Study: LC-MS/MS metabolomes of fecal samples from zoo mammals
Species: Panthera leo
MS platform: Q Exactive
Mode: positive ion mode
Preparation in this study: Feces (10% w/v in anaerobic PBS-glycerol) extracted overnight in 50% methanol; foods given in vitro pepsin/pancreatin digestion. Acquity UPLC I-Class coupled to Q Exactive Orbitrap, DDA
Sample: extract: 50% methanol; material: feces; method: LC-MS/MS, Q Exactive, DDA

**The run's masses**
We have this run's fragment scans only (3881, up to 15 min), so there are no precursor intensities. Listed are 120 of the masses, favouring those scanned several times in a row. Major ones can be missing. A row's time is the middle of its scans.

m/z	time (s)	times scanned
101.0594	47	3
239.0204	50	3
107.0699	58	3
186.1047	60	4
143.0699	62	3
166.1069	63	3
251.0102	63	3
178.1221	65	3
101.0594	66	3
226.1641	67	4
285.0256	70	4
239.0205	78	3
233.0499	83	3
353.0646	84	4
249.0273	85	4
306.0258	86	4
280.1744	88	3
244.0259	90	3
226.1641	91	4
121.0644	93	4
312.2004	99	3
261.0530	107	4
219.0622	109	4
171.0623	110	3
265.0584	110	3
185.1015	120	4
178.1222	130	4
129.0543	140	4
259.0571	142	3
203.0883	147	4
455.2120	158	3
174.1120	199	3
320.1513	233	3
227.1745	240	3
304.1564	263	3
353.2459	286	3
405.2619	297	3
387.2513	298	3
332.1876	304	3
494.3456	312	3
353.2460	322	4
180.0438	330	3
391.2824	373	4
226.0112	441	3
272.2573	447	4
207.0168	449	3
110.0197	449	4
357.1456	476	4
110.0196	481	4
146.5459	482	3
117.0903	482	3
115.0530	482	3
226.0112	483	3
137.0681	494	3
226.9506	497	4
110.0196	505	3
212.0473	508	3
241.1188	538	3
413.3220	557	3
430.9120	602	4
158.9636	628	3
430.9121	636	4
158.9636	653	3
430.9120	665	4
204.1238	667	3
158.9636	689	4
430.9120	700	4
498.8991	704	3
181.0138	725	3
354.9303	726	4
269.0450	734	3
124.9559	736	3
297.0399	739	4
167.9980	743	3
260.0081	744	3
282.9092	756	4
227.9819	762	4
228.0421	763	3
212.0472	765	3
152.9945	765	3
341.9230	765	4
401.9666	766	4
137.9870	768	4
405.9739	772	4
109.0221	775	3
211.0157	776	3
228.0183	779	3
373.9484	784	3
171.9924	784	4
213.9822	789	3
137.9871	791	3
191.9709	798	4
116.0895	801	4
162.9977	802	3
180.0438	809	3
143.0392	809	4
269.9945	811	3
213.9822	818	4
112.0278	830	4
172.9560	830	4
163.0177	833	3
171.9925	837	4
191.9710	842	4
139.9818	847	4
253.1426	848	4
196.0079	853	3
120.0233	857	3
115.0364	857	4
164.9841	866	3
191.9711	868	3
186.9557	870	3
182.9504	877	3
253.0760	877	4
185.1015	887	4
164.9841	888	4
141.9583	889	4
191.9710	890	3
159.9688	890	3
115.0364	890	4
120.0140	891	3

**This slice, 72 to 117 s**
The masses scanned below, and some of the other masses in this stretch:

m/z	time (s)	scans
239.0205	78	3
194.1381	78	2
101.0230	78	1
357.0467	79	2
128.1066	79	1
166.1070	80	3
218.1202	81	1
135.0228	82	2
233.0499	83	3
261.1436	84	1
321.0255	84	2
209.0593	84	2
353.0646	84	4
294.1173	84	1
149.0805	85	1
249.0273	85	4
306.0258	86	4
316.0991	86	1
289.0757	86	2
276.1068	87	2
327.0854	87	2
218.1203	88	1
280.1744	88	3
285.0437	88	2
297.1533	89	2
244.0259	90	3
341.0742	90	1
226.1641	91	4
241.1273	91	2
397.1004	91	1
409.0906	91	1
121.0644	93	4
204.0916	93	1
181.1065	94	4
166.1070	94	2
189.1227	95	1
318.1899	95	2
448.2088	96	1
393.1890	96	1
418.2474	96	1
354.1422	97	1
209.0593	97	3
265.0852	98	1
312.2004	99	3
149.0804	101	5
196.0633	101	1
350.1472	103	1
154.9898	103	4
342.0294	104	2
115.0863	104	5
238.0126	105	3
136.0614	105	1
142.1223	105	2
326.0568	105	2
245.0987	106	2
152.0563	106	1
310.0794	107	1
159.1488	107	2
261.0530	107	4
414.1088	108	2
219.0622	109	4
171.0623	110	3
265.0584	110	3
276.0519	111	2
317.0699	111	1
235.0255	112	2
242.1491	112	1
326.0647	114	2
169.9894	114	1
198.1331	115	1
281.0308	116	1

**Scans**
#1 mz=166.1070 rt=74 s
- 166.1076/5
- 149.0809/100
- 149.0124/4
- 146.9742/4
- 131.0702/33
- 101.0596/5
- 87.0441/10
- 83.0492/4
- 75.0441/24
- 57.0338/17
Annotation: The ion is C6H16NO4+. Estimated probability 0.99.
Peak assignments: 166.1076 = C6H16NO4+ precursor; 149.0809 = C6H13O4+ (loss of NH3); 131.0702 = C6H11O3+ (loss of H2O + NH3); 101.0596 = C5H9O2+; 87.0441 = C4H7O2+; 75.0441 = C3H7O2+ (loss of C3H9NO2); 57.0338 = C3H5O+

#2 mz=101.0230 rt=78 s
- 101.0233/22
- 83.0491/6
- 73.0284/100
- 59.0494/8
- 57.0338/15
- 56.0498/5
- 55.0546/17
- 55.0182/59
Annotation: The ion is C4H5O3+. Estimated probability 1.00.
Peak assignments: 101.0233 = C4H5O3+ precursor; 73.0284 = C3H5O2+ (loss of CO); 57.0338 = C3H5O+ (loss of CO2); 55.0182 = C3H3O+ (loss of CH2O2)

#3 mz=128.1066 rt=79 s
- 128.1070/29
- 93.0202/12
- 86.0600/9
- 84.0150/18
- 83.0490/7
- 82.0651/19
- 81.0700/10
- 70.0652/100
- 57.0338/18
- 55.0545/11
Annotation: The ion is C7H14NO+. Estimated probability 0.97.
Peak assignments: 128.1070 = C7H14NO+ precursor; 86.0600 = C4H8NO+ (loss of C3H6); 83.0490 = C5H7O+ (loss of C2H7N); 82.0651 = C5H8N+ (loss of C2H6O); 81.0700 = C6H9+ (loss of CH5NO); 70.0652 = C4H8N+ (loss of C3H6O); 57.0338 = C3H5O+ (loss of C4H9N); 55.0545 = C4H7+ (loss of C3H7NO)

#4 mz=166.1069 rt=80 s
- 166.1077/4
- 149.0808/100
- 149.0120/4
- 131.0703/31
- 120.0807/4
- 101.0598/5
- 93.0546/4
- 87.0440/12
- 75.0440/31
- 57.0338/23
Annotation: The ion is C6H16NO4+. Estimated probability 0.99.
Peak assignments: 166.1077 = C6H16NO4+ precursor; 149.0808 = C6H13O4+ (loss of NH3); 131.0703 = C6H11O3+ (loss of H2O + NH3); 101.0598 = C5H9O2+; 93.0546 = C3H9O3+ (loss of C3H7NO); 87.0440 = C4H7O2+; 75.0440 = C3H7O2+ (loss of C3H9NO2); 57.0338 = C3H5O+

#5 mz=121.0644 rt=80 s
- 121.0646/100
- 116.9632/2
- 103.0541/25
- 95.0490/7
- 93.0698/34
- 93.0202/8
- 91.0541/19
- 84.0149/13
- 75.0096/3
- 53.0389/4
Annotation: The ion is C8H9O+. Estimated probability 1.00.
Peak assignments: 121.0646 = C8H9O+ precursor; 103.0541 = C8H7+ (loss of H2O); 95.0490 = C6H7O+ (loss of C2H2); 93.0698 = C7H9+ (loss of CO); 91.0541 = C7H7+ (loss of CH2O); 53.0389 = C4H5+ (loss of C4H4O)

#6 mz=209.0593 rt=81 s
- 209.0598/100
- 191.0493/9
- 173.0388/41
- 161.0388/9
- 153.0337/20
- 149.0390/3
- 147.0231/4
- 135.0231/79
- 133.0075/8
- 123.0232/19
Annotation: Precursor ion composition C14H9O2+; no structure assigned.

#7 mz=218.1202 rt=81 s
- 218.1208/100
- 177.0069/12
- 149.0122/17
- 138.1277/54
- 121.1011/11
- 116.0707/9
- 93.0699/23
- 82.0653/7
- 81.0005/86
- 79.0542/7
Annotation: C10H20NO2S+; most likely C10H19NO2S as [M+H]+. No structure assigned. Estimated probability 0.93. Likely class: Sulfonyls.
Peak assignments: 218.1208 = C10H20NO2S+ precursor; 138.1277 = C9H16N+ (loss of CH4O2S); 121.1011 = C9H13+; 116.0707 = C5H10NO2+; 93.0699 = C7H9+; 82.0653 = C5H8N+; 81.0005 = CH5O2S+; 79.0542 = C6H7+
Possible structures for C10H19NO2S [M+H]+ (probability): 9-methylsulfonylnonanenitrile, CS(=O)(=O)CCCCCCCCC#N, p=46%; other, p=54%

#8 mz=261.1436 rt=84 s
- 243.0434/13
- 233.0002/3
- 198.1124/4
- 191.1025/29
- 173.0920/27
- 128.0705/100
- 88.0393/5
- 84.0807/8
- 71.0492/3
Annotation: C11H21N2O5+; most likely C11H20N2O5 as [M+H]+. No structure assigned. Estimated probability 0.95. Likely class: Carboxylic acids and derivatives.
Peak assignments: 198.1124 = C10H16NO3+ (loss of CH5NO2); 191.1025 = C7H15N2O4+ (loss of C4H6O); 173.0920 = C7H13N2O3+ (loss of C4H8O2); 128.0705 = C6H10NO2+; 88.0393 = C3H6NO2+; 84.0807 = C5H10N+
Possible structures for C11H20N2O5 [M+H]+ (probability): CCCC(=O)NC(CCCC(N)C(=O)O)C(=O)O (in silico), p=21%; other, p=79%

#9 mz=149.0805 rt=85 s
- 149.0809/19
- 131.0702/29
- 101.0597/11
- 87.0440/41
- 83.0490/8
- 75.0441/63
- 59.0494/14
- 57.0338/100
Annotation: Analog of Ethylene glycol diglycidyl ether (C(COCC1CO1)OCC1CO1); mass difference -26.0157, -C2H2. 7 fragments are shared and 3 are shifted. That gives C6H12O4 ([M+H]+). Probably C2H2 fewer; the site is not known. The link is tentative.
Peak assignments: 149.0809 = C6H13O4+ precursor; 131.0702 = C6H11O3+ (loss of H2O); 101.0597 = C5H9O2+ (loss of CH4O2); 87.0440 = C4H7O2+ (loss of C2H6O2); 83.0490 = C5H7O+; 75.0441 = C3H7O2+ (loss of C3H6O2); 59.0494 = C3H7O+ (loss of C3H6O3); 57.0338 = C3H5O+ (loss of C3H8O3)

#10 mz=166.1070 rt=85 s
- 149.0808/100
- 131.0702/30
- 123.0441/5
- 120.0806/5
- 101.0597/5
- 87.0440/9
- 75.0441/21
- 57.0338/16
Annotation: The ion is C6H16NO4+. Estimated probability 0.99.
Peak assignments: 149.0808 = C6H13O4+ (loss of NH3); 131.0702 = C6H11O3+ (loss of H2O + NH3); 101.0597 = C5H9O2+; 87.0440 = C4H7O2+; 75.0441 = C3H7O2+ (loss of C3H9NO2); 57.0338 = C3H5O+

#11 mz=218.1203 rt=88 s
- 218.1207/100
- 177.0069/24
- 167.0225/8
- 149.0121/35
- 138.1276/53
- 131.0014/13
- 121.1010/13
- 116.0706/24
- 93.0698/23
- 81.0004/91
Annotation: C10H20NO2S+; most likely C10H19NO2S as [M+H]+. No structure assigned. Estimated probability 0.92.
Peak assignments: 218.1207 = C10H20NO2S+ precursor; 138.1276 = C9H16N+ (loss of CH4O2S); 121.1010 = C9H13+; 116.0706 = C5H10NO2+; 93.0698 = C7H9+; 81.0004 = CH5O2S+
Possible structures for C10H19NO2S [M+H]+ (probability): 9-methylsulfonylnonanenitrile, CS(=O)(=O)CCCCCCCCC#N, p=46%; other, p=54%

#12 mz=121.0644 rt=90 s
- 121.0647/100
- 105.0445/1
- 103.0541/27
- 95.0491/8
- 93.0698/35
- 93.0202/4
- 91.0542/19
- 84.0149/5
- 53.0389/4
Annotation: The ion is C8H9O+. Estimated probability 1.00.
Peak assignments: 121.0647 = C8H9O+ precursor; 103.0541 = C8H7+ (loss of H2O); 95.0491 = C6H7O+ (loss of C2H2); 93.0698 = C7H9+ (loss of CO); 91.0542 = C7H7+ (loss of CH2O); 53.0389 = C4H5+ (loss of C4H4O)

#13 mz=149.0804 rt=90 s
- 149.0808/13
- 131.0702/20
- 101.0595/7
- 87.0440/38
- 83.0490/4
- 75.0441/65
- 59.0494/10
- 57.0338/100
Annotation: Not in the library, but it fragments like Ethylene glycol diglycidyl ether (C(COCC1CO1)OCC1CO1) offset by -26.0157 = -C2H2. 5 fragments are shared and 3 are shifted. Likely C6H12O4, observed as [M+H]+. Suggests C2H2 fewer. The formula is firmer than the structure.
Peak assignments: 149.0808 = C6H13O4+ precursor; 131.0702 = C6H11O3+ (loss of H2O); 101.0595 = C5H9O2+ (loss of CH4O2); 87.0440 = C4H7O2+ (loss of C2H6O2); 83.0490 = C5H7O+; 75.0441 = C3H7O2+ (loss of C3H6O2); 59.0494 = C3H7O+ (loss of C3H6O3); 57.0338 = C3H5O+ (loss of C3H8O3)

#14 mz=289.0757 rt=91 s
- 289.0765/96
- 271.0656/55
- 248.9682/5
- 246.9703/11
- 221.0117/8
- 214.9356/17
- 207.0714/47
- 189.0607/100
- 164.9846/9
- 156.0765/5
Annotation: Formula candidates: C12H18ClN2O2S+, score 0.45; C11H18N2O3PS+, score 0.14. Mass differences fit H2O to 271.0656.

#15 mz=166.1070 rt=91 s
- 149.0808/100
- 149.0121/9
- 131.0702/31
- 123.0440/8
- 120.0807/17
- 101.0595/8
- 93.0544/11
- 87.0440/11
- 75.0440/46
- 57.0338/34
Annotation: C6H16NO4+; most likely C6H12O4 as [M+NH4]+. No structure assigned. Estimated probability 0.98.
Peak assignments: 149.0808 = C6H13O4+ (loss of NH3); 131.0702 = C6H11O3+ (loss of H2O + NH3); 101.0595 = C5H9O2+; 93.0544 = C3H9O3+ (loss of C3H7NO); 87.0440 = C4H7O2+; 75.0440 = C3H7O2+ (loss of C3H9NO2); 57.0338 = C3H5O+
Possible structures for C6H12O4 [M+NH4]+ (probability): Glycerol 1-propanoate, CCC(=O)OCC(O)CO, p=12%; 3-(oxiran-2-ylmethoxy)propane-1,2-diol, OCC(O)COCC1CO1, p=11%; 2-(2-hydroxyethyl)-1,3-dioxan-5-ol, OCCC1OCC(O)CO1, p=7%; [5-(hydroxymethyl)-1,4-dioxan-2-yl]methanol, OCC1COC(CO)CO1, p=5%; other, p=65%

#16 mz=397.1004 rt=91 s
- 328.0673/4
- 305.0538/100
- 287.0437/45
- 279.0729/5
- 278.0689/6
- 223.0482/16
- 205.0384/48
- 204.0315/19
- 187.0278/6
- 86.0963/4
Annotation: No annotation.

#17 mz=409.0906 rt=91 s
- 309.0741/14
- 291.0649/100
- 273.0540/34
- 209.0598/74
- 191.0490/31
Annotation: Tentative composition C22H17O8+. Estimated probability 0.50.
Peak assignments: 291.0649 = C18H11O4+; 209.0598 = C14H9O2+

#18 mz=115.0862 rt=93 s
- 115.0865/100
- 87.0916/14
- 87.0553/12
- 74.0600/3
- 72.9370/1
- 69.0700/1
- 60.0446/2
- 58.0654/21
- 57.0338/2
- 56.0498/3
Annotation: C5H11N2O+; most likely C5H10N2O as [M+H]+. No structure assigned. Estimated probability 0.99.
Peak assignments: 115.0865 = C5H11N2O+ precursor; 87.0916 = C4H11N2+ (loss of CO); 87.0553 = C3H7N2O+ (loss of C2H4); 74.0600 = C3H8NO+ (loss of C2H3N); 60.0446 = C2H6NO+ (loss of C3H5N); 58.0654 = C3H8N+ (loss of C2H3NO); 57.0338 = C3H5O+ (loss of C2H6N2); 56.0498 = C3H6N+ (loss of C2H5NO)
Possible structures for C5H10N2O [M+H]+ (probability): 1,3-Dimethyl-2-imidazolidinone, CN1CCN(C)C1=O, p=39%; 1-methylpiperazin-2-one, CN1CCNCC1=O, p=4%; other, p=57%

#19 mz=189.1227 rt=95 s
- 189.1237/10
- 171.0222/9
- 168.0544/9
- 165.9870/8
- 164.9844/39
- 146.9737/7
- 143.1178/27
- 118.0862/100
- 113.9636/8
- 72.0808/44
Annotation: C8H17N2O3+; most likely C8H16N2O3 as [M+H]+. No structure assigned. Estimated probability 0.98.
Peak assignments: 189.1237 = C8H17N2O3+ precursor; 143.1178 = C7H15N2O+ (loss of CH2O2); 118.0862 = C5H12NO2+ (loss of C3H5NO); 72.0808 = C4H10N+

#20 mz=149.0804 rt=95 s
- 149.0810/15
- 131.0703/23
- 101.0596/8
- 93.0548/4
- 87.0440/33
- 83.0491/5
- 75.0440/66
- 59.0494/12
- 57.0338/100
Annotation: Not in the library, but it fragments like Ethylene glycol diglycidyl ether (C(COCC1CO1)OCC1CO1) offset by -26.0157 = -C2H2. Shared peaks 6, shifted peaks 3. Ion C6H13O4+, neutral C6H12O4. Suggests C2H2 fewer. The link is tentative.
Peak assignments: 149.0810 = C6H13O4+ precursor; 131.0703 = C6H11O3+ (loss of H2O); 101.0596 = C5H9O2+ (loss of CH4O2); 93.0548 = C3H9O3+ (loss of C3H4O); 87.0440 = C4H7O2+ (loss of C2H6O2); 83.0491 = C5H7O+; 75.0440 = C3H7O2+ (loss of C3H6O2); 59.0494 = C3H7O+ (loss of C3H6O3); 57.0338 = C3H5O+ (loss of C3H8O3)

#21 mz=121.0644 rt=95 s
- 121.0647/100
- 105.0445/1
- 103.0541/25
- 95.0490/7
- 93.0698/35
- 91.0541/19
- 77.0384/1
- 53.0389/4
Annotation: The ion is C8H9O+. Estimated probability 1.00.
Peak assignments: 121.0647 = C8H9O+ precursor; 103.0541 = C8H7+ (loss of H2O); 95.0490 = C6H7O+ (loss of C2H2); 93.0698 = C7H9+ (loss of CO); 91.0541 = C7H7+ (loss of CH2O); 53.0389 = C4H5+ (loss of C4H4O)

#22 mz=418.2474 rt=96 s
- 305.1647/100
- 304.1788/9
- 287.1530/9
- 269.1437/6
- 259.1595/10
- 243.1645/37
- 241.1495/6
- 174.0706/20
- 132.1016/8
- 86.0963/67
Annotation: Small ions: 132.1016 C6H14NO2+, 86.0963 C5H12N+.

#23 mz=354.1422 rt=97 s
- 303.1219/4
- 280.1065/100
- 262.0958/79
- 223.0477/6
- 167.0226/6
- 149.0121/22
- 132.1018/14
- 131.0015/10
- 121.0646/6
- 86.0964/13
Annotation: Small ions: 132.1018 C6H14NO2+, 121.0646 C8H9O+, 86.0964 C5H12N+.

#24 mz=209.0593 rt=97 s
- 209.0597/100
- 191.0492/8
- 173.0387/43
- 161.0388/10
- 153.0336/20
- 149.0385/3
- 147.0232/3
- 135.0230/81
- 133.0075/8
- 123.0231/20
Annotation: The ion is best explained as C14H9O2+.

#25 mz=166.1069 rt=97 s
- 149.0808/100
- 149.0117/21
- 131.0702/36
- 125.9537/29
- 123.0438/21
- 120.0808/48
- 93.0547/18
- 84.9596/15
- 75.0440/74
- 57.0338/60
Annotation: The ion is C6H16NO4+. Estimated probability 0.98.
Peak assignments: 149.0808 = C6H13O4+ (loss of NH3); 131.0702 = C6H11O3+ (loss of H2O + NH3); 93.0547 = C3H9O3+ (loss of C3H7NO); 75.0440 = C3H7O2+ (loss of C3H9NO2); 57.0338 = C3H5O+

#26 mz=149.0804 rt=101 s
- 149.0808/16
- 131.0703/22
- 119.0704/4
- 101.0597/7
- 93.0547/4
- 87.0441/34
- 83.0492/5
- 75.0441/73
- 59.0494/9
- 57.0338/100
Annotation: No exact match. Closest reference: Ethylene glycol diglycidyl ether, C(COCC1CO1)OCC1CO1 ([M+H]+ 175.0965), shifted by -26.0157 (-C2H2). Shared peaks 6, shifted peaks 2. That gives C6H12O4 ([M+H]+). Probably C2H2 fewer; the site is not known. The scaffold is a hypothesis.
Peak assignments: 149.0808 = C6H13O4+ precursor; 131.0703 = C6H11O3+ (loss of H2O); 119.0704 = C5H11O3+ (loss of CH2O); 101.0597 = C5H9O2+ (loss of CH4O2); 93.0547 = C3H9O3+ (loss of C3H4O); 87.0441 = C4H7O2+ (loss of C2H6O2); 83.0492 = C5H7O+; 75.0441 = C3H7O2+ (loss of C3H6O2); 59.0494 = C3H7O+ (loss of C3H6O3); 57.0338 = C3H5O+ (loss of C3H8O3)

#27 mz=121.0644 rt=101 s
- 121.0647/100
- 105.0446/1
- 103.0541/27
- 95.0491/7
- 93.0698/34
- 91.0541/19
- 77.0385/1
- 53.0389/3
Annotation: The ion is C8H9O+. Estimated probability 1.00.
Peak assignments: 121.0647 = C8H9O+ precursor; 103.0541 = C8H7+ (loss of H2O); 95.0491 = C6H7O+ (loss of C2H2); 93.0698 = C7H9+ (loss of CO); 91.0541 = C7H7+ (loss of CH2O); 53.0389 = C4H5+ (loss of C4H4O)

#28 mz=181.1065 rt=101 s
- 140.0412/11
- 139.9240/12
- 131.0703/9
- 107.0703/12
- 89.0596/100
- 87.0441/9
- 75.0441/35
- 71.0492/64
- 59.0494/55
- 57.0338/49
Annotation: C7H17O5+; most likely C7H16O5 as [M+H]+. No structure assigned. Estimated probability 1.00.
Peak assignments: 131.0703 = C6H11O3+; 107.0703 = C4H11O3+ (loss of C3H6O2); 89.0596 = C4H9O2+ (loss of C3H8O3); 87.0441 = C4H7O2+; 75.0441 = C3H7O2+; 71.0492 = C4H7O+; 59.0494 = C3H7O+; 57.0338 = C3H5O+
Possible structures for C7H16O5 [M+H]+ (probability): 3-(2-hydroxy-3-methoxypropoxy)propane-1,2-diol, COCC(O)COCC(O)CO, p=16%; 3-[(2S)-3-hydroxy-2-methoxypropoxy]propane-1,2-diol, COC(CO)COCC(O)CO, p=12%; COCC(CO)OC(CO)CO (in silico), p=5%; 2-(2-hydroxy-3-methoxypropoxy)propane-1,3-diol, COCC(O)COC(CO)CO, p=4%; other, p=63%

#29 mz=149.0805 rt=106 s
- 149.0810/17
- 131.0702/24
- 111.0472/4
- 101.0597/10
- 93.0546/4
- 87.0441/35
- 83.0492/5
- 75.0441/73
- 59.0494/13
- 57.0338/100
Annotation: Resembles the [M+H]+ spectrum of Ethylene glycol diglycidyl ether (C(COCC1CO1)OCC1CO1, m/z 175.0965); the precursor differs by -C2H2. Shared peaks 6, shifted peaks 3. That gives C6H12O4 ([M+H]+). Most simply C2H2 fewer, position undetermined. The scaffold is a hypothesis.
Peak assignments: 149.0810 = C6H13O4+ precursor; 131.0702 = C6H11O3+ (loss of H2O); 101.0597 = C5H9O2+ (loss of CH4O2); 93.0546 = C3H9O3+ (loss of C3H4O); 87.0441 = C4H7O2+ (loss of C2H6O2); 83.0492 = C5H7O+; 75.0441 = C3H7O2+ (loss of C3H6O2); 59.0494 = C3H7O+ (loss of C3H6O3); 57.0338 = C3H5O+ (loss of C3H8O3)

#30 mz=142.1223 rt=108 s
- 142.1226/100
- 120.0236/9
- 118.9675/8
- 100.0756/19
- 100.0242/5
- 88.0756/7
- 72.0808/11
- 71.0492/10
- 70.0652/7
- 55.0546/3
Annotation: The ion is C8H16NO+. Estimated probability 0.92.
Peak assignments: 142.1226 = C8H16NO+ precursor; 100.0756 = C5H10NO+ (loss of C3H6); 88.0756 = C4H10NO+ (loss of C4H6); 72.0808 = C4H10N+ (loss of C4H6O); 71.0492 = C4H7O+ (loss of C4H9N); 70.0652 = C4H8N+ (loss of C4H8O); 55.0546 = C4H7+ (loss of C4H9NO)

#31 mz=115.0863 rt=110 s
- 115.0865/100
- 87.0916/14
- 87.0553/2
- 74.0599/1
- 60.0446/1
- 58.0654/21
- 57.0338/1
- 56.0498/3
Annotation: Tentatively 1,3-Dimethyl-2-imidazolidinone, CN1CCN(C)C1=O (C5H10N2O, [M+H]+). Estimated probability 0.67.
Peak assignments: 115.0865 = C5H11N2O+ precursor; 87.0916 = C4H11N2+ (loss of CO); 87.0553 = C3H7N2O+ (loss of C2H4); 74.0599 = C3H8NO+ (loss of C2H3N); 60.0446 = C2H6NO+ (loss of C3H5N); 58.0654 = C3H8N+ (loss of C2H3NO); 57.0338 = C3H5O+ (loss of C2H6N2); 56.0498 = C3H6N+ (loss of C2H5NO)
Possible structures for C5H10N2O [M+H]+ (probability): 1,3-Dimethyl-2-imidazolidinone, CN1CCN(C)C1=O, p=67%; 1-methylpiperazin-2-one, CN1CCNCC1=O, p=7%; other, p=26%

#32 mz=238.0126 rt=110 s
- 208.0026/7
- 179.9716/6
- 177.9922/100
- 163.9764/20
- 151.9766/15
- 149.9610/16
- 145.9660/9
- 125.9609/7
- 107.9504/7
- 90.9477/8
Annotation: Likely inorganic or metal-containing ion. Estimated probability 0.80.

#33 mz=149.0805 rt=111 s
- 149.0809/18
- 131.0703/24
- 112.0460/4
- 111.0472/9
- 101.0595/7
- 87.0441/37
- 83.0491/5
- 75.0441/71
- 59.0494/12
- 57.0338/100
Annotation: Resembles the [M+H]+ spectrum of Ethylene glycol diglycidyl ether (C(COCC1CO1)OCC1CO1, m/z 175.0965); the precursor differs by -C2H2. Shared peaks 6, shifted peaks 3. That gives C6H12O4 ([M+H]+). The link is tentative.
Peak assignments: 149.0809 = C6H13O4+ precursor; 131.0703 = C6H11O3+ (loss of H2O); 101.0595 = C5H9O2+ (loss of CH4O2); 87.0441 = C4H7O2+ (loss of C2H6O2); 83.0491 = C5H7O+; 75.0441 = C3H7O2+ (loss of C3H6O2); 59.0494 = C3H7O+ (loss of C3H6O3); 57.0338 = C3H5O+ (loss of C3H8O3)

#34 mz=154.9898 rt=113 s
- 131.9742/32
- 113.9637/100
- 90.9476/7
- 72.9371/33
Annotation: Likely inorganic or metal-containing ion. Estimated probability 0.80.

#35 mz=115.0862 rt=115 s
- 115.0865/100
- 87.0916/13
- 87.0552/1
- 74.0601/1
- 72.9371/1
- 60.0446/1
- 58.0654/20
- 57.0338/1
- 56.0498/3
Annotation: Tentatively 1,3-Dimethyl-2-imidazolidinone, CN1CCN(C)C1=O (C5H10N2O, [M+H]+). Estimated probability 0.68.
Peak assignments: 115.0865 = C5H11N2O+ precursor; 87.0916 = C4H11N2+ (loss of CO); 87.0552 = C3H7N2O+ (loss of C2H4); 74.0601 = C3H8NO+ (loss of C2H3N); 58.0654 = C3H8N+ (loss of C2H3NO); 56.0498 = C3H6N+ (loss of C2H5NO)
Possible structures for C5H10N2O [M+H]+ (probability): 1,3-Dimethyl-2-imidazolidinone, CN1CCN(C)C1=O, p=68%; 1-methylpiperazin-2-one, CN1CCNCC1=O, p=7%; other, p=25%

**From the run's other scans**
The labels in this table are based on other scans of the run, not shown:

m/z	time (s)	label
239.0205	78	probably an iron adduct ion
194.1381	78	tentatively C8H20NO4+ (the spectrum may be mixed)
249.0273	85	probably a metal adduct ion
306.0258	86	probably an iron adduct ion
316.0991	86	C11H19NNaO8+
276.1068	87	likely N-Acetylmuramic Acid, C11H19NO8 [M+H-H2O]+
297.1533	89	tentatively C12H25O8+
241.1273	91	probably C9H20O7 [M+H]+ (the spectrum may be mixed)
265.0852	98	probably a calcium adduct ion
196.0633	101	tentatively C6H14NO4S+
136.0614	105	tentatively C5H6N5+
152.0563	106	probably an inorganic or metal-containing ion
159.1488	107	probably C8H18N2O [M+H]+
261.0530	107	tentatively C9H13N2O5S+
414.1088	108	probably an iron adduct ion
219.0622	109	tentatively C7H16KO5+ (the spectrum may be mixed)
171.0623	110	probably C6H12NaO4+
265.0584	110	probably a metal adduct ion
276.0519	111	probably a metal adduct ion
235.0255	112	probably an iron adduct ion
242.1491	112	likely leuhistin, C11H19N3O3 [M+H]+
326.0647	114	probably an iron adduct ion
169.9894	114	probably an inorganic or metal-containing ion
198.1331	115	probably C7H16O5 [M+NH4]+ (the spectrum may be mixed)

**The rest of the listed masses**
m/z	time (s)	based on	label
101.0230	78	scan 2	C4H5O3+
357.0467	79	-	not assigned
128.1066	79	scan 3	C7H14NO+
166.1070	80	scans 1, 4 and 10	C6H16NO4+
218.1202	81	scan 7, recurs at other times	probably C10H19NO2S [M+H]+ (perhaps background, or a peak's tail)
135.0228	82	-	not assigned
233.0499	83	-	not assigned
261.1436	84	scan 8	probably C11H20N2O5 [M+H]+
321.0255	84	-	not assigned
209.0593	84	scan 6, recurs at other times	C14H9O2+ (perhaps background, or a peak's tail)
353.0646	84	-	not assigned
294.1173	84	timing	probably [M+H]+ of the molecule that gives 276.1068 (likely N-Acetylmuramic Acid)
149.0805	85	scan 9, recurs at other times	probably C6H12O4 [M+H]+ (perhaps background, or a peak's tail)
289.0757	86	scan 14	not assigned
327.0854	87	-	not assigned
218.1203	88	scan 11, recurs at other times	probably C10H19NO2S [M+H]+ (perhaps background, or a peak's tail)
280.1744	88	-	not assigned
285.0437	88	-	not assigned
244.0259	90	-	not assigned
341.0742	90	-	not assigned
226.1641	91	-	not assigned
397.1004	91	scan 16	not assigned
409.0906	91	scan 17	tentatively C22H17O8+
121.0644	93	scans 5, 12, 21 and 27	C8H9O+
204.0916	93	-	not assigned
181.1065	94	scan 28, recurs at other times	probably C7H16O5 [M+H]+ (perhaps background, or a peak's tail)
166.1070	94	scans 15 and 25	probably C6H12O4 [M+NH4]+
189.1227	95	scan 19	probably C8H16N2O3 [M+H]+
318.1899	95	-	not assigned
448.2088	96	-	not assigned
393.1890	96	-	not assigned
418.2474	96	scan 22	not assigned
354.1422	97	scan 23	not assigned
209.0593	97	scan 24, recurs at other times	C14H9O2+ (perhaps background, or a peak's tail)
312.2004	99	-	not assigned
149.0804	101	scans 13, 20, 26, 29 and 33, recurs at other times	probably C6H12O4 [M+H]+ (perhaps background, or a peak's tail)
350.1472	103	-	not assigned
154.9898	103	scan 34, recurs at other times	probably an inorganic or metal-containing ion (perhaps background, or a peak's tail)
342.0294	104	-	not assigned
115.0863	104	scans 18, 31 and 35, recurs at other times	tentatively 1,3-Dimethyl-2-imidazolidinone, C5H10N2O [M+H]+ (perhaps background, or a peak's tail)
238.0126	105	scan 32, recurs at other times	probably an inorganic or metal-containing ion (perhaps background, or a peak's tail)
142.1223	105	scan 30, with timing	probably [M+H-NH3]+ of the molecule that gives 159.1488 (C8H18N2O)
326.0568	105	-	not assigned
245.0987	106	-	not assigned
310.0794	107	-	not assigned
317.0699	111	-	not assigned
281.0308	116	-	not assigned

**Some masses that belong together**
- At 87 s, 2 masses probably come from one molecule, likely N-Acetylmuramic Acid (C11H19NO8): 276.1068 [M+H-H2O]+ and 294.1173 [M+H]+.
- At 107 s, 2 masses probably come from one molecule, C8H18N2O: 159.1488 [M+H]+ and 142.1223 [M+H-NH3]+.